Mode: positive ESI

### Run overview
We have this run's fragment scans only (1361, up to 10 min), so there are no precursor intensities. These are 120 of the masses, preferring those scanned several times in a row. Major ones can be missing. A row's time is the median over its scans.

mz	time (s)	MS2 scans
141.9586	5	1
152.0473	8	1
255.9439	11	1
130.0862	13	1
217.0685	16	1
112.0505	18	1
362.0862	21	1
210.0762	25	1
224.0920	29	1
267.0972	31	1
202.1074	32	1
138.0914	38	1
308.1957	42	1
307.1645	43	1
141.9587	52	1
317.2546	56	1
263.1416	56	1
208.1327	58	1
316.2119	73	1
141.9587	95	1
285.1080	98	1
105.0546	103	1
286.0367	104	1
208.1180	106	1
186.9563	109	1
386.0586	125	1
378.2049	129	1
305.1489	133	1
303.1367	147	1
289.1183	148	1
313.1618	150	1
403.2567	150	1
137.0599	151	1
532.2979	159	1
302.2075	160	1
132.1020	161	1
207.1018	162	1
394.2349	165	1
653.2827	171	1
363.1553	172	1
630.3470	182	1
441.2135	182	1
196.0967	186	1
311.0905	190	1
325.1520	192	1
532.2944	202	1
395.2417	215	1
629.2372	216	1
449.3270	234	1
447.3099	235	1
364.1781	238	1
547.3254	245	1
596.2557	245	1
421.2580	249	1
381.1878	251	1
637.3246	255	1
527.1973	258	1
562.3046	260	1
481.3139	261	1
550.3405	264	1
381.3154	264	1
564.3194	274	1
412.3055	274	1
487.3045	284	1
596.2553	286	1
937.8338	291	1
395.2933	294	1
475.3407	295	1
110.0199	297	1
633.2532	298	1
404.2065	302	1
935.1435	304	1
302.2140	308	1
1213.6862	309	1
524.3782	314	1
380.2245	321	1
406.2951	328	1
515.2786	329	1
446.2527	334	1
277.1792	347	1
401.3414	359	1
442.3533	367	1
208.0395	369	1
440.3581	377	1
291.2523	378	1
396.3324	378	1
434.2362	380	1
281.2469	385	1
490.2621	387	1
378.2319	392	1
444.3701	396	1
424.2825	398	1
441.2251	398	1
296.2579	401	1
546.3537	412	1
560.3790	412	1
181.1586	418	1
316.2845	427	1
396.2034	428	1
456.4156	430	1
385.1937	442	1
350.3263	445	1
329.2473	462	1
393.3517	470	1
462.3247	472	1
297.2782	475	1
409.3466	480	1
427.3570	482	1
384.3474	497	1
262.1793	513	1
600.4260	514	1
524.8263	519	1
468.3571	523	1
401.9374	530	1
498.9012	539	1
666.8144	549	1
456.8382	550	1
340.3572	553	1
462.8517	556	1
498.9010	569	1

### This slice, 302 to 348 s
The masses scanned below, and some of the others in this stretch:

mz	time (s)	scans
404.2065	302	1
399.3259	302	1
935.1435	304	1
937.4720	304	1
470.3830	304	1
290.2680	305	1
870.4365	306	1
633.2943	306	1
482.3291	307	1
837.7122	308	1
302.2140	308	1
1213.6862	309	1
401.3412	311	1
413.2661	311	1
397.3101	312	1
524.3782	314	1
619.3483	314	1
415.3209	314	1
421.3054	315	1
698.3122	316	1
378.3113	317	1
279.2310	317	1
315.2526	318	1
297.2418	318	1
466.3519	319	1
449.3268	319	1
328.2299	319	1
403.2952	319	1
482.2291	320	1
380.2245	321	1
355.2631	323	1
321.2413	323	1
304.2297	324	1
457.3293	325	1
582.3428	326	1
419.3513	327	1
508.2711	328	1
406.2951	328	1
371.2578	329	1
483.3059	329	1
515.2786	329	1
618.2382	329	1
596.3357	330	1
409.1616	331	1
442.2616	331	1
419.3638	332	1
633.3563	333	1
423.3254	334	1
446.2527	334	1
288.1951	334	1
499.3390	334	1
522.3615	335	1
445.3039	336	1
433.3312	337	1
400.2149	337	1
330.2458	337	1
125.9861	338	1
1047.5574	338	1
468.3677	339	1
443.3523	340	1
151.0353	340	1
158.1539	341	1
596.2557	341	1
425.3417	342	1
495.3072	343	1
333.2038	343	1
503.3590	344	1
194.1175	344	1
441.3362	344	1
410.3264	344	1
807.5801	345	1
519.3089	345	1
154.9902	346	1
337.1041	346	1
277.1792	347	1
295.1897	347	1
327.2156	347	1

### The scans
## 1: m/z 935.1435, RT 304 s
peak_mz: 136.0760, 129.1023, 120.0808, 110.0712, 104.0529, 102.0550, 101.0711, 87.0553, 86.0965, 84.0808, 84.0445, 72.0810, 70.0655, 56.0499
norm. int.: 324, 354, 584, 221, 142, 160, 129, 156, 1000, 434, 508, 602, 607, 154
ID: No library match. Formula: undetermined. Fragments with one fitting formula: 136.0760 C8H10NO+, 129.1023 C6H13N2O+, 120.0808 C8H10N+, 110.0712 C5H8N3+, 102.0550 C4H8NO2+, 101.0711 C4H9N2O+, 87.0553 C3H7N2O+, 86.0965 C5H12N+, 84.0808 C5H10N+, 84.0445 C4H6NO+, 72.0810 C4H10N+, 70.0655 C4H8N+, 56.0499 C3H6N+. Often a marker: 136.0760 (tyrosine immonium), 120.0808 (phenylalanine immonium), 110.0712 (histidine immonium); isomers are possible.

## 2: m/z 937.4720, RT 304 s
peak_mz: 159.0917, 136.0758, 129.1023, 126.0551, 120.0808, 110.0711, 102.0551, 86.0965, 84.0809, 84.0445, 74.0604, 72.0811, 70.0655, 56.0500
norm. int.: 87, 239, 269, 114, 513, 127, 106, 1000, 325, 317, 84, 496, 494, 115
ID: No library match. Formula: undetermined. Fragments with one fitting formula: 159.0917 C10H11N2+, 136.0758 C8H10NO+, 129.1023 C6H13N2O+, 126.0551 C6H8NO2+, 120.0808 C8H10N+, 110.0711 C5H8N3+, 102.0551 C4H8NO2+, 86.0965 C5H12N+, 84.0809 C5H10N+, 84.0445 C4H6NO+, 74.0604 C3H8NO+, 72.0811 C4H10N+, 70.0655 C4H8N+, 56.0500 C3H6N+. Often a marker: 136.0758 (tyrosine immonium), 120.0808 (phenylalanine immonium), 86.0965 (leucine or isoleucine immonium); isomers are possible.

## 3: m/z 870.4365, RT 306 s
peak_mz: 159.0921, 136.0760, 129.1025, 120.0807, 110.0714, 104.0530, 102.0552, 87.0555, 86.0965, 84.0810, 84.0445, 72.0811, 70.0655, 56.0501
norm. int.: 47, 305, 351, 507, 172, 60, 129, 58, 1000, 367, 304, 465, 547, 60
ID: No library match. Formula: undetermined. Fragments with one fitting formula: 136.0760 C8H10NO+, 129.1025 C6H13N2O+, 120.0807 C8H10N+, 110.0714 C5H8N3+, 102.0552 C4H8NO2+, 87.0555 C3H7N2O+, 86.0965 C5H12N+, 84.0810 C5H10N+, 84.0445 C4H6NO+, 72.0811 C4H10N+, 70.0655 C4H8N+, 56.0501 C3H6N+. Often a marker: 136.0760 (tyrosine immonium), 120.0807 (phenylalanine immonium), 110.0714 (histidine immonium); isomers are possible.

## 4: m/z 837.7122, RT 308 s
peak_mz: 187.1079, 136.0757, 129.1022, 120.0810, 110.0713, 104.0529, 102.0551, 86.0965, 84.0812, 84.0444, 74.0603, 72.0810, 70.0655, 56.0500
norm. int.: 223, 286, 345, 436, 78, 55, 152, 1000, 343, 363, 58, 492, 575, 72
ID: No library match. Formula: undetermined. Fragments with one fitting formula: 120.0810 C8H10N+, 110.0713 C5H8N3+, 102.0551 C4H8NO2+, 86.0965 C5H12N+, 84.0812 C5H10N+, 84.0444 C4H6NO+, 74.0603 C3H8NO+, 72.0810 C4H10N+, 70.0655 C4H8N+, 56.0500 C3H6N+. Often a marker: 120.0810 (phenylalanine immonium), 86.0965 (leucine or isoleucine immonium), 84.0812 (lysine or pipecolate immonium); isomers are possible.

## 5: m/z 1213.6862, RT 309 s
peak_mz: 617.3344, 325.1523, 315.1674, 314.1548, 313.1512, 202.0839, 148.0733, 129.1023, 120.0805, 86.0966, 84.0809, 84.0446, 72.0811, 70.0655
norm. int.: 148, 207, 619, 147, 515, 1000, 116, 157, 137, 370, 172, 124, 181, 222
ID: Ion C68H93N8O12+, likely [2M+H]+ of C34H46N4O6; structure open. Likely class: Tetrapyrroles and derivatives. This ion alone may not settle the call.
Annotated peaks:
  70.0655 = C4H8N+
  72.0811 = C4H10N+
  84.0446 = C4H6NO+
  84.0809 = C5H10N+
  86.0966 = C5H12N+
  120.0805 = C8H10N+
  129.1023 = C6H13N2O+
  202.0839 = C8H8N7+

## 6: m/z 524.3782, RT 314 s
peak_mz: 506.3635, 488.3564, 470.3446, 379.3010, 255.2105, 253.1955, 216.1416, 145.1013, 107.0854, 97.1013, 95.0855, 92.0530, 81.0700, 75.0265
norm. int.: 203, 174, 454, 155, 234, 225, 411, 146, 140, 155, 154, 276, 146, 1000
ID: Ion C30H54NO4S+, likely [M+H]+ of C30H53NO4S; structure open. Likely class: Steroids and steroid derivatives.
Chance of each structure for C30H53NO4S [M+H]+:
  22% CSCCNC(=O)C(C)CCCC(C)C1CCC2C3C(O)CC4CC(O)CCC4(C)C3CC(O)C12C (in silico)
  78% none of these
Annotated peaks:
  75.0265 = C3H7S+
  81.0700 = C6H9+
  92.0530 = C3H10NS+
  95.0855 = C7H11+
  97.1013 = C7H13+
  107.0854 = C8H11+
  145.1013 = C11H13+
  216.1416 = C11H22NOS+
  253.1955 = C19H25+
  255.2105 = C19H27+
  379.3010 = C27H39O+
  470.3446 = C30H48NOS+ (3 H2O lost)
  488.3564 = C30H50NO2S+ (2 H2O lost)

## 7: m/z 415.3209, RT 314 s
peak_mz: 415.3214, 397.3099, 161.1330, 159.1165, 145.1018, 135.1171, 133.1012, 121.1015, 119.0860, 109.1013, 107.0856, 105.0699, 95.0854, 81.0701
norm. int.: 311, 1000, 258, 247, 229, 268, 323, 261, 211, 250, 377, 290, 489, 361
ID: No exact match. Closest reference: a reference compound, CCOC(=O)CCC(C)C1CCC2C3CCC4CC(O)CCC4(C)C3CC(O)C12C ([M+H-H2O]+ 403.3207), shifted by +12.0000 (+C). (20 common, 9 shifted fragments) Ion formula C27H43O3+. The formula is firmer than the structure.
Annotated peaks:
  81.0701 = C6H9+
  95.0854 = C7H11+
  105.0699 = C8H9+
  107.0856 = C8H11+
  109.1013 = C8H13+
  119.0860 = C9H11+
  121.1015 = C9H13+
  133.1012 = C10H13+
  135.1171 = C10H15+
  145.1018 = C11H13+
  159.1165 = C12H15+
  161.1330 = C12H17+
  397.3099 = C27H41O2+ (H2O lost)
  415.3214 = precursor

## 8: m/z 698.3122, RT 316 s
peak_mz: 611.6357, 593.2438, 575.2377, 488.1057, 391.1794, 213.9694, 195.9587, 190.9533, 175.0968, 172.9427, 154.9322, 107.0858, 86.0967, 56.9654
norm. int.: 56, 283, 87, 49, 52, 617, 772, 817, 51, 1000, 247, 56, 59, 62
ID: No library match. Formula: undetermined. Fragments with one fitting formula: 107.0858 C8H11+, 86.0967 C5H12N+.

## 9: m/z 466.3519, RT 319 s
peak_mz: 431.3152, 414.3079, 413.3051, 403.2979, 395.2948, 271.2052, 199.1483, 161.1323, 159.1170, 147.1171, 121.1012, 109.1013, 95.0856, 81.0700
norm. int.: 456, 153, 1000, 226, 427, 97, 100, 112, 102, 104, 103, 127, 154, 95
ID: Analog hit: ChenoDeoxyCholic acid | CC(CCC(=O)O)C1CCC2C3C(O)CC4CC(O)CCC4(C)C3CCC12C | [M+NH4]+ | delta +56.0262 | +C3H4O. (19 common, 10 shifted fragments) Likely C27H44O5, observed as [M+NH4]+. The formula is firmer than the structure.
Annotated peaks:
  81.0700 = C6H9+
  95.0856 = C7H11+
  109.1013 = C8H13+
  121.1012 = C9H13+
  147.1171 = C11H15+
  159.1170 = C12H15+
  161.1323 = C12H17+
  395.2948 = C27H39O2+
  413.3051 = C27H41O3+ (2 H2O + NH3 lost)
  431.3152 = C27H43O4+ (H2O + NH3 lost)

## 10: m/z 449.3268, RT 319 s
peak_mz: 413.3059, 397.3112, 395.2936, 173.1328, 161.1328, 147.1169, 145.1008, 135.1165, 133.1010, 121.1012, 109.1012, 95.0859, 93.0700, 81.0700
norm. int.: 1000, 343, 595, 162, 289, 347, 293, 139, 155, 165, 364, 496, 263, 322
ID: Elutes with scan 9, and together they fit one molecule, C27H44O5, as [M+NH4]+ there and [M+H]+ here. So this ion is probably C27H45O5+.
Annotated peaks:
  81.0700 = C6H9+
  93.0700 = C7H9+
  95.0859 = C7H11+
  109.1012 = C8H13+
  121.1012 = C9H13+
  133.1010 = C10H13+
  135.1165 = C10H15+
  145.1008 = C11H13+
  147.1169 = C11H15+
  161.1328 = C12H17+
  173.1328 = C13H17+
  395.2936 = C27H39O2+ (3 H2O lost)
  413.3059 = C27H41O3+ (2 H2O lost)

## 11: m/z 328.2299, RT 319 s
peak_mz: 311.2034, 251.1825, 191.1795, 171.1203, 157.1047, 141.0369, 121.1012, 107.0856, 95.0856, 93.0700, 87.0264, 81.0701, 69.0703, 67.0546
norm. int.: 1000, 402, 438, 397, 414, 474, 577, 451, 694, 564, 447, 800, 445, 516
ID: Composition C18H34NO2S+; not identified further.
Annotated peaks:
  67.0546 = C5H7+
  69.0703 = C5H9+
  81.0701 = C6H9+
  87.0264 = C4H7S+
  93.0700 = C7H9+
  95.0856 = C7H11+
  107.0856 = C8H11+
  121.1012 = C9H13+
  141.0369 = C7H9OS+
  157.1047 = C9H17S+
  171.1203 = C10H19S+
  191.1795 = C14H23+
  251.1825 = C16H27S+ (C2H7NO2 lost)
  311.2034 = C18H31O2S+ (NH3 lost)

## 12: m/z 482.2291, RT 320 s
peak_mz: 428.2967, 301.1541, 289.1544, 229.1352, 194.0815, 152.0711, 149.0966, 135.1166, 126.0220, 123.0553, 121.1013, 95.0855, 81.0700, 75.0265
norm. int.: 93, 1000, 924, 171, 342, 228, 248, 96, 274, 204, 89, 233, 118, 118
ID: Best ion formula, uncertain: C26H32N3O6+.
Annotated peaks:
  81.0700 = C6H9+
  95.0855 = C7H11+
  121.1013 = C9H13+
  123.0553 = C6H7N2O+
  135.1166 = C10H15+
  149.0966 = C10H13O+
  152.0711 = C8H10NO2+
  194.0815 = C10H12NO3+
  289.1544 = C16H21N2O3+
  301.1541 = C17H21N2O3+

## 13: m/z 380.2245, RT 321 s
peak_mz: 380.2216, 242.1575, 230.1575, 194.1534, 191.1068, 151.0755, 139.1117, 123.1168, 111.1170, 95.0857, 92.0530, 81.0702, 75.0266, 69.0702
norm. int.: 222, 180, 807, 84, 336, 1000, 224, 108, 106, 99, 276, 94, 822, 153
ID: Ion C21H34NO3S+, likely [M+H]+ of C21H33NO3S; structure open. Likely class: Benzopyrans.
Chance of each structure for C21H33NO3S [M+H]+:
  21% CSCCNC(=O)C(C)CCCC1(C)CCc2cc(O)c(C)c(C)c2O1 (in silico)
  79% none of these
Annotated peaks:
  69.0702 = C5H9+
  75.0266 = C3H7S+
  81.0702 = C6H9+
  92.0530 = C3H10NS+
  95.0857 = C7H11+
  111.1170 = C8H15+
  123.1168 = C9H15+
  139.1117 = C9H15O+
  151.0755 = C9H11O2+
  191.1068 = C12H15O2+
  194.1534 = C12H20NO+
  230.1575 = C12H24NOS+
  242.1575 = C13H24NOS+
  380.2216 = precursor

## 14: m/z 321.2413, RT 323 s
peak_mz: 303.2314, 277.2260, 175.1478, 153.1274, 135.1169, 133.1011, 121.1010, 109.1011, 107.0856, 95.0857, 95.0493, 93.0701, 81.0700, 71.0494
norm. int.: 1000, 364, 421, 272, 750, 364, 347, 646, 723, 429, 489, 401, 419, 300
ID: Ion C20H33O3+, likely [M+H]+ of C20H32O3; structure open.
Annotated peaks:
  71.0494 = C4H7O+
  81.0700 = C6H9+
  93.0701 = C7H9+
  95.0493 = C6H7O+
  95.0857 = C7H11+
  107.0856 = C8H11+
  109.1011 = C8H13+
  121.1010 = C9H13+
  133.1011 = C10H13+
  135.1169 = C10H15+
  153.1274 = C10H17O+
  175.1478 = C13H19+
  303.2314 = C20H31O2+ (H2O lost)

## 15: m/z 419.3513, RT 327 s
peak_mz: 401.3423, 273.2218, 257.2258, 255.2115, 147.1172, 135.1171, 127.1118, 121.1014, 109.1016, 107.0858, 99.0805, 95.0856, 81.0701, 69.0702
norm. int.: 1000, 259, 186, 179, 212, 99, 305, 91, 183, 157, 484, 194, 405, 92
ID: Ion C27H47O3+, likely [M+H]+ of C27H46O3; structure open. Likely class: Steroids and steroid derivatives.
Annotated peaks:
  69.0702 = C5H9+
  81.0701 = C6H9+
  95.0856 = C7H11+
  99.0805 = C6H11O+
  107.0858 = C8H11+
  109.1016 = C8H13+
  121.1014 = C9H13+
  127.1118 = C8H15O+
  135.1171 = C10H15+
  147.1172 = C11H15+
  257.2258 = C19H29+
  273.2218 = C19H29O+
  401.3423 = C27H45O2+ (H2O lost)

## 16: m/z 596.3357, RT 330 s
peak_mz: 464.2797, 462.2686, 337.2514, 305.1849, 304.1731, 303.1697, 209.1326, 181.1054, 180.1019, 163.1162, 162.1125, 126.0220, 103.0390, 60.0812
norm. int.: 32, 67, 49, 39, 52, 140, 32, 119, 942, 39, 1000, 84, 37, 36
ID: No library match. Tentative formulas, best first: C30H50N3O7S+ 0.21. Fragments with one fitting formula: 162.1125 C7H16NO3+.

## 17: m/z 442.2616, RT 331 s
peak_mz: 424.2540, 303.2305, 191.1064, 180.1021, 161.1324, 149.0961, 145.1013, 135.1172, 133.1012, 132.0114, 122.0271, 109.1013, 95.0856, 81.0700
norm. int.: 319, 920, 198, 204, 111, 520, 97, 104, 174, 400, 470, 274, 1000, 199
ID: Ion C23H40NO5S+, likely [M+H]+ of C23H39NO5S; structure open.
Annotated peaks:
  81.0700 = C6H9+
  95.0856 = C7H11+
  109.1013 = C8H13+
  122.0271 = C3H8NO2S+
  132.0114 = C4H6NO2S+
  133.1012 = C10H13+
  135.1172 = C10H15+
  145.1013 = C11H13+
  149.0961 = C10H13O+
  161.1324 = C12H17+
  180.1021 = C10H14NO2+
  191.1064 = C12H15O2+
  424.2540 = C23H38NO4S+ (H2O lost)

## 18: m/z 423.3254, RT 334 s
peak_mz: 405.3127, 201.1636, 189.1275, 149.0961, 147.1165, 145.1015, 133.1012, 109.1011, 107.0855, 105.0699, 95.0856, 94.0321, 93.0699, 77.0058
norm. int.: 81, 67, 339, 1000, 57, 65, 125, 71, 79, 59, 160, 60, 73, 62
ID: Composition C29H43O2+; not identified further. Likely class: Prenol lipids.
Annotated peaks:
  93.0699 = C7H9+
  95.0856 = C7H11+
  105.0699 = C8H9+
  107.0855 = C8H11+
  109.1011 = C8H13+
  133.1012 = C10H13+
  145.1015 = C11H13+
  147.1165 = C11H15+
  149.0961 = C10H13O+
  189.1275 = C13H17O+
  201.1636 = C15H21+

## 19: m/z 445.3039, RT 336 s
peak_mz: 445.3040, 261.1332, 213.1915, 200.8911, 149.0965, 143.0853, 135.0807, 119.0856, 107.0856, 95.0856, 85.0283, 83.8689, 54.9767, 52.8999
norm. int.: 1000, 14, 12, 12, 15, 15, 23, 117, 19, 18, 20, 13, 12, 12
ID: Composition C24H42N2NaO4+; not identified further. This ion alone may not settle the call.
Annotated peaks:
  85.0283 = C4H5O2+
  95.0856 = C7H11+
  107.0856 = C8H11+
  119.0856 = C9H11+
  135.0807 = C9H11O+
  143.0853 = C11H11+
  149.0965 = C10H13O+
  261.1332 = C13H20NNaO3+•
  445.3040 = precursor

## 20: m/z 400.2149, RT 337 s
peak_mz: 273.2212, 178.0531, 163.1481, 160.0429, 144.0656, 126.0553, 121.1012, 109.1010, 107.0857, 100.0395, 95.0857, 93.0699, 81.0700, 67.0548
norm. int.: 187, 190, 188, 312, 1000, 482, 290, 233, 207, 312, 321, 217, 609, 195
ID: Best ion formula, uncertain: C20H34NO5S+.
Annotated peaks:
  67.0548 = C5H7+
  81.0700 = C6H9+
  93.0699 = C7H9+
  95.0857 = C7H11+
  100.0395 = C4H6NO2+
  107.0857 = C8H11+
  109.1010 = C8H13+
  121.1012 = C9H13+
  126.0553 = C6H8NO2+
  144.0656 = C6H10NO3+
  160.0429 = C6H10NO2S+
  163.1481 = C12H19+
  178.0531 = C6H12NO3S+
  273.2212 = C19H29O+

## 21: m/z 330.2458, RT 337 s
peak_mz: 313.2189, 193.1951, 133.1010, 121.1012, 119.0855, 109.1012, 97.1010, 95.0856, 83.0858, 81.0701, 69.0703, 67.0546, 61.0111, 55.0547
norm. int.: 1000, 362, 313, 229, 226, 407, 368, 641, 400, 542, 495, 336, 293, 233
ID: C18H36NO2S+ fits the precursor's mass; [M+H]+ of C18H35NO2S. Structure not assigned.
Annotated peaks:
  55.0547 = C4H7+
  61.0111 = C2H5S+
  67.0546 = C5H7+
  69.0703 = C5H9+
  81.0701 = C6H9+
  83.0858 = C6H11+
  95.0856 = C7H11+
  97.1010 = C7H13+
  109.1012 = C8H13+
  119.0855 = C9H11+
  121.1012 = C9H13+
  133.1010 = C10H13+
  193.1951 = C14H25+
  313.2189 = C18H33O2S+ (NH3 lost)

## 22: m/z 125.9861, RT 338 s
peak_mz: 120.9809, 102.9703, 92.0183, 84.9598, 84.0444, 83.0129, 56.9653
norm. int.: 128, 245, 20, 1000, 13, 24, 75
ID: Likely calcium adduct ion: CaC3H4NO2+.

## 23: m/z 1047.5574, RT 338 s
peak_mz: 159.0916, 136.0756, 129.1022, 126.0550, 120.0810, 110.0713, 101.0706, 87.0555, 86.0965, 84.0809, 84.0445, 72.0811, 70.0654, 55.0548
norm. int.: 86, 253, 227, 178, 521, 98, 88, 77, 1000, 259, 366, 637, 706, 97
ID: Best ion formula, uncertain: C46H75N14O14+.
Annotated peaks:
  55.0548 = C4H7+
  70.0654 = C4H8N+
  72.0811 = C4H10N+
  84.0445 = C4H6NO+
  84.0809 = C5H10N+
  86.0965 = C5H12N+
  87.0555 = C3H7N2O+
  101.0706 = C4H9N2O+
  110.0713 = C5H8N3+
  120.0810 = C8H10N+
  126.0550 = C6H8NO2+
  129.1022 = C6H13N2O+
  136.0756 = C8H10NO+
  159.0916 = C10H11N2+

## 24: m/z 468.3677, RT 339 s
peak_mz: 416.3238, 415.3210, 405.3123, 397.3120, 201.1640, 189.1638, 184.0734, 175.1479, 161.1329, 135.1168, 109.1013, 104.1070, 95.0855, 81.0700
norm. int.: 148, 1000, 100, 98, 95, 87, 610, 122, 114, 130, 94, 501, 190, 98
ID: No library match. Formula: undetermined. Fragments with one fitting formula: 161.1329 C12H17+, 135.1168 C10H15+, 109.1013 C8H13+, 104.1070 C5H14NO+, 95.0855 C7H11+, 81.0700 C6H9+. Often a marker: 104.1070 (choline); isomers are possible.

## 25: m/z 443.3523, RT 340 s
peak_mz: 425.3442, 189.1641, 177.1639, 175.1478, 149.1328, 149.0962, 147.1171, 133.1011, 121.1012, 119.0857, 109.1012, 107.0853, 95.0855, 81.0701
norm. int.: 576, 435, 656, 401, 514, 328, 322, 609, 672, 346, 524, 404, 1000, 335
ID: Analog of Soyaspongenol C (CC1(C)C=CC2(C)CCC3(C)C(=CCC4C5(C)CCC(O)C(C)(CO)C5CCC43C)C2C1); mass difference +1.9793, +O -CH2. 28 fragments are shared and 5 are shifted. Likely C29H46O3, observed as [M+H]+. Treat the relationship as a lead only.
Annotated peaks:
  81.0701 = C6H9+
  95.0855 = C7H11+
  107.0853 = C8H11+
  109.1012 = C8H13+
  119.0857 = C9H11+
  121.1012 = C9H13+
  133.1011 = C10H13+
  147.1171 = C11H15+
  149.0962 = C10H13O+
  149.1328 = C11H17+
  175.1478 = C13H19+
  177.1639 = C13H21+
  189.1641 = C14H21+

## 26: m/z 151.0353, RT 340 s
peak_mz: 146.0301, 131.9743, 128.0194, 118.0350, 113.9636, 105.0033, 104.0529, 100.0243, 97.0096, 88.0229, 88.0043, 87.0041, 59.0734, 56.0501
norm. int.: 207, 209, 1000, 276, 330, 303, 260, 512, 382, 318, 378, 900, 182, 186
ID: Likely magnesium adduct ion: MgC5H7N2O2+.

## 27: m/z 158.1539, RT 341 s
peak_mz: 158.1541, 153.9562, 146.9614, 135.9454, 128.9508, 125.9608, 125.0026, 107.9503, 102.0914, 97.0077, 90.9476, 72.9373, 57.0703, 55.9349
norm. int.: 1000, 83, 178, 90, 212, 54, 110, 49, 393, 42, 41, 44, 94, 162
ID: Ion C9H20NO+, likely [M+H]+ of C9H19NO; structure open.

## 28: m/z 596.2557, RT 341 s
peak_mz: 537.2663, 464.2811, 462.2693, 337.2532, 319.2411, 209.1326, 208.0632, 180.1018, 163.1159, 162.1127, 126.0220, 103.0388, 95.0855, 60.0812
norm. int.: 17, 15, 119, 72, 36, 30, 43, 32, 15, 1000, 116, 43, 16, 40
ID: Ion C26H46NO10S2+, likely [M+H]+ of C26H45NO10S2; structure open. Likely class: Steroids and steroid derivatives.
Chance of each structure for C26H45NO10S2 [M+H]+:
  27% 3-Sulfocholyltaurine, CC(CCC(=O)NCCS(=O)(=O)O)C1CCC2C3C(O)CC4CC(OS(=O)(=O)O)CCC4(C)C3CC(O)C12C
  3% CC(CCC(=O)NCCS(=O)(=O)O)C1CCC2C3C(OS(=O)(=O)O)CC4CC(O)CCC4(C)C3CC(O)C12C
  70% none of these
Annotated peaks:
  103.0388 = C4H7O3+
  126.0220 = C2H8NO3S+
  162.1127 = C7H16NO3+
  208.0632 = C7H14NO4S+
  337.2532 = C24H33O+

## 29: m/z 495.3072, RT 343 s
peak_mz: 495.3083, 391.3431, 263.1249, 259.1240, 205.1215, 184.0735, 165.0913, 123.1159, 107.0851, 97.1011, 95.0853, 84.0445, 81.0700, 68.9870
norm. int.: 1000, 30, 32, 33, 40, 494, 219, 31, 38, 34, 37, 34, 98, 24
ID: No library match. Tentative formulas, best first: C26H43N2O7+ 0.26. Fragments with one fitting formula: 107.0851 C8H11+, 97.1011 C7H13+, 95.0853 C7H11+, 84.0445 C4H6NO+, 81.0700 C6H9+.

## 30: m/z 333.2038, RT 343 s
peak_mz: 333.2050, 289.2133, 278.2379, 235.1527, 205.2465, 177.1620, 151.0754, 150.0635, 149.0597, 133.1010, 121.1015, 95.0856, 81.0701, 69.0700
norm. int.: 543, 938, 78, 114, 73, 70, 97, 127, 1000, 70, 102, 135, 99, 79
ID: Best ion formula, uncertain: C18H30NaO4+.
Annotated peaks:
  69.0700 = C5H9+
  81.0701 = C6H9+
  95.0856 = C7H11+
  121.1015 = C9H13+
  133.1010 = C10H13+
  149.0597 = C9H9O2+
  151.0754 = C9H11O2+
  289.2133 = C17H30NaO2+ (CO2 lost)
  333.2050 = precursor

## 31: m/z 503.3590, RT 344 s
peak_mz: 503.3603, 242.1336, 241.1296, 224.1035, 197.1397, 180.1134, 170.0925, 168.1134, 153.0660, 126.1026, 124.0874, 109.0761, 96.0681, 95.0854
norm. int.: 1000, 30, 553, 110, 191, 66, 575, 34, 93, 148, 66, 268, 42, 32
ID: Ion C28H47N4O4+, likely [M+H]+ of C28H46N4O4; structure open.
Chance of each structure for C28H46N4O4 [M+H]+:
  22% CCCCCC=CCC=CCCCCCCCC(=O)NCCC(=O)NC(Cc1cncn1C)C(=O)O (in silico)
  78% none of these
Annotated peaks:
  95.0854 = C7H11+
  109.0761 = C6H9N2+
  124.0874 = C6H10N3+
  126.1026 = C6H12N3+
  153.0660 = C7H9N2O2+
  168.1134 = C8H14N3O+
  170.0925 = C7H12N3O2+
  180.1134 = C9H14N3O+
  197.1397 = C9H17N4O+
  224.1035 = C10H14N3O3+
  241.1296 = C10H17N4O3+
  503.3603 = precursor

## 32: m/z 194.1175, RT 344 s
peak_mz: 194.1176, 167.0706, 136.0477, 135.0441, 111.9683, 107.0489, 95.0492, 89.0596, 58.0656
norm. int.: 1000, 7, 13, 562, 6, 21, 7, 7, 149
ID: Tentatively (4-carboxyphenyl)methyl-trimethylazanium, C[N+](C)(C)Cc1ccc(C(=O)O)cc1 (C11H16NO2, [M]+).
Chance of each structure for C11H16NO2 [M]+:
  58% (4-carboxyphenyl)methyl-trimethylazanium, C[N+](C)(C)Cc1ccc(C(=O)O)cc1
  6% (3-carboxyphenyl)methyl-trimethylazanium, C[N+](C)(C)Cc1cccc(C(=O)O)c1
  36% none of these
Annotated peaks:
  58.0656 = C3H8N+
  135.0441 = C8H7O2+ (C3H9N lost)
  194.1176 = precursor

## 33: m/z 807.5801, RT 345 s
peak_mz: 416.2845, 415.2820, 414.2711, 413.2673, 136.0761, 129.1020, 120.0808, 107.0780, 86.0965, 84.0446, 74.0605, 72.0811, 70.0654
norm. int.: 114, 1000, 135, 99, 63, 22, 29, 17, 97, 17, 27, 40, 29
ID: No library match. Formula: undetermined. Fragments with one fitting formula: 136.0761 C8H10NO+, 86.0965 C5H12N+.

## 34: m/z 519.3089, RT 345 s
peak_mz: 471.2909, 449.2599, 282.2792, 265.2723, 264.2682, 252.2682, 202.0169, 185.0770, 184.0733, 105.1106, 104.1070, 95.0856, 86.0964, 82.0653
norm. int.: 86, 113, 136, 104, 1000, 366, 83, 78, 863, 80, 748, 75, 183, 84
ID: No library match. Tentative formulas, best first: C25H47N2O7S+ 0.12. Fragments with one fitting formula: 104.1070 C5H14NO+, 95.0856 C7H11+, 86.0964 C5H12N+, 82.0653 C5H8N+. Often a marker: 104.1070 (choline); isomers are possible.

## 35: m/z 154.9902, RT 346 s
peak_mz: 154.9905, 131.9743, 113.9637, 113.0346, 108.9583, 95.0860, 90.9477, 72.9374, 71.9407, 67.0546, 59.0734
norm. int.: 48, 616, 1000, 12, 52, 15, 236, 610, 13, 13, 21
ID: Reads as inorganic or metal-containing ion.

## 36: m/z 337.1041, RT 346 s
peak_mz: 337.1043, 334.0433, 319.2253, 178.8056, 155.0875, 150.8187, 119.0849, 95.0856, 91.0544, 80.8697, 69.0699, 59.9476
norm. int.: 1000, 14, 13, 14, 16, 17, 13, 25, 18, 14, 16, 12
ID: Best ion formula, uncertain: C18H18NaO5+.

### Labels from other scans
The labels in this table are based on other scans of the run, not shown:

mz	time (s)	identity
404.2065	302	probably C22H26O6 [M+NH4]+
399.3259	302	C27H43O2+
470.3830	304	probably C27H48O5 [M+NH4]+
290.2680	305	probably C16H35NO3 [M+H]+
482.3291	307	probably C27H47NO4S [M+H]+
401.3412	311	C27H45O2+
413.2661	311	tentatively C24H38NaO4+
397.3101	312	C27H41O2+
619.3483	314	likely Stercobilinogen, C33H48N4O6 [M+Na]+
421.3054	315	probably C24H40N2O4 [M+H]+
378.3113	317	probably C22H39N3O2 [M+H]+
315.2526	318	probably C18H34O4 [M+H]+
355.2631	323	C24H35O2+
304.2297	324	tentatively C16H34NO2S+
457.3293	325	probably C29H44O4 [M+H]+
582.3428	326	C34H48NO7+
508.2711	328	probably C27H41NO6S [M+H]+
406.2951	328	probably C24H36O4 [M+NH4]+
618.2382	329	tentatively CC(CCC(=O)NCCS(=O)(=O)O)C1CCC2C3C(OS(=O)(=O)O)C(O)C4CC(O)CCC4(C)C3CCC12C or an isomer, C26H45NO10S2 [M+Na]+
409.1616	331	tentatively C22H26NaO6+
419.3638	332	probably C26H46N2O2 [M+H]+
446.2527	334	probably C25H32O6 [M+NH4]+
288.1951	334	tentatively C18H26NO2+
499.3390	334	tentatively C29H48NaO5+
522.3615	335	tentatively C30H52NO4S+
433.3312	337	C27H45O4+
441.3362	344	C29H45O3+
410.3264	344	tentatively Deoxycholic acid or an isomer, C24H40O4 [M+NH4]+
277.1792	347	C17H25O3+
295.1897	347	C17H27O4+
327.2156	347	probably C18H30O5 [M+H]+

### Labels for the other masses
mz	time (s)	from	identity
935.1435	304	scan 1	not assigned
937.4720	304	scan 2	not assigned
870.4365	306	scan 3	not assigned
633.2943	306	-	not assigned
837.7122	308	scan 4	not assigned
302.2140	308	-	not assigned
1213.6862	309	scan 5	probably C34H46N4O6 [2M+H]+
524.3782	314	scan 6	probably C30H53NO4S [M+H]+
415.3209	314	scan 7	C27H43O3+
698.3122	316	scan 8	not assigned
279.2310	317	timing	probably [M+H-2H2O]+ of the molecule that gives 315.2526 (C18H34O4)
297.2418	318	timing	probably [M+H-H2O]+ of the molecule that gives 315.2526 (C18H34O4)
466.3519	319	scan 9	probably C27H44O5 [M+NH4]+
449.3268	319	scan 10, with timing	probably [M+H]+ of the molecule that gives 466.3519 (C27H44O5)
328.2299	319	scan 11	C18H34NO2S+
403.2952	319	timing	probably [M+H-H2O]+ of the molecule that gives 421.3054 (C24H40N2O4)
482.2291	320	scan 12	tentatively C26H32N3O6+
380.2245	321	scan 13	probably C21H33NO3S [M+H]+
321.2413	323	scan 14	probably C20H32O3 [M+H]+
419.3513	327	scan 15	probably C27H46O3 [M+H]+
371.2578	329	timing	probably [M+H-H2O]+ of the molecule that gives 406.2951 (C24H36O4)
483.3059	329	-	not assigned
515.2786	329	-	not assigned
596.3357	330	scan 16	not assigned
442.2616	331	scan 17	probably C23H39NO5S [M+H]+
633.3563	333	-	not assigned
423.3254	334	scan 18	C29H43O2+
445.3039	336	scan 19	probably C24H42N2NaO4+
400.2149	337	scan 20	tentatively C20H34NO5S+
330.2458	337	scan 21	probably C18H35NO2S [M+H]+
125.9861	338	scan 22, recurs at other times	probably a calcium adduct ion (perhaps background, or a peak's tail)
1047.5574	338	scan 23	tentatively C46H75N14O14+
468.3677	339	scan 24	not assigned
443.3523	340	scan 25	probably C29H46O3 [M+H]+
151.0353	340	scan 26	probably a magnesium adduct ion
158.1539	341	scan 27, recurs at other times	probably C9H19NO [M+H]+ (perhaps background, or a peak's tail)
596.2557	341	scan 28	probably C26H45NO10S2 [M+H]+
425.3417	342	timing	probably [M+H-H2O]+ of the molecule that gives 443.3523 (C29H46O3)
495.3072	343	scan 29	not assigned
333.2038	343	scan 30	tentatively C18H30NaO4+
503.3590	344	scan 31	probably C28H46N4O4 [M+H]+
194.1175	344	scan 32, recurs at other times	tentatively (4-carboxyphenyl)methyl-trimethylazanium, C11H16NO2 [M]+, usually a lab contaminant (perhaps background, or a peak's tail)
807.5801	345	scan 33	not assigned
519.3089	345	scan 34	not assigned
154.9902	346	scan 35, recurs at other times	probably an inorganic or metal-containing ion (perhaps background, or a peak's tail)
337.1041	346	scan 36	tentatively C18H18NaO5+

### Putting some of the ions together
- At 315 s, 2 masses probably come from one molecule, C24H40N2O4: 421.3054 [M+H]+ and 403.2952 [M+H-H2O]+.
- At 318 s, 3 masses probably come from one molecule, C18H34O4: 315.2526 [M+H]+, 297.2418 [M+H-H2O]+ and 279.2310 [M+H-2H2O]+.
- At 319 s, 2 masses probably come from one molecule, C27H44O5: 466.3519 [M+NH4]+ and 449.3268 [M+H]+.
- At 328 s, 2 masses probably come from one molecule, C24H36O4: 406.2951 [M+NH4]+ and 371.2578 [M+H-H2O]+.
- At 340 s, 2 masses probably come from one molecule, C29H46O3: 443.3523 [M+H]+ and 425.3417 [M+H-H2O]+.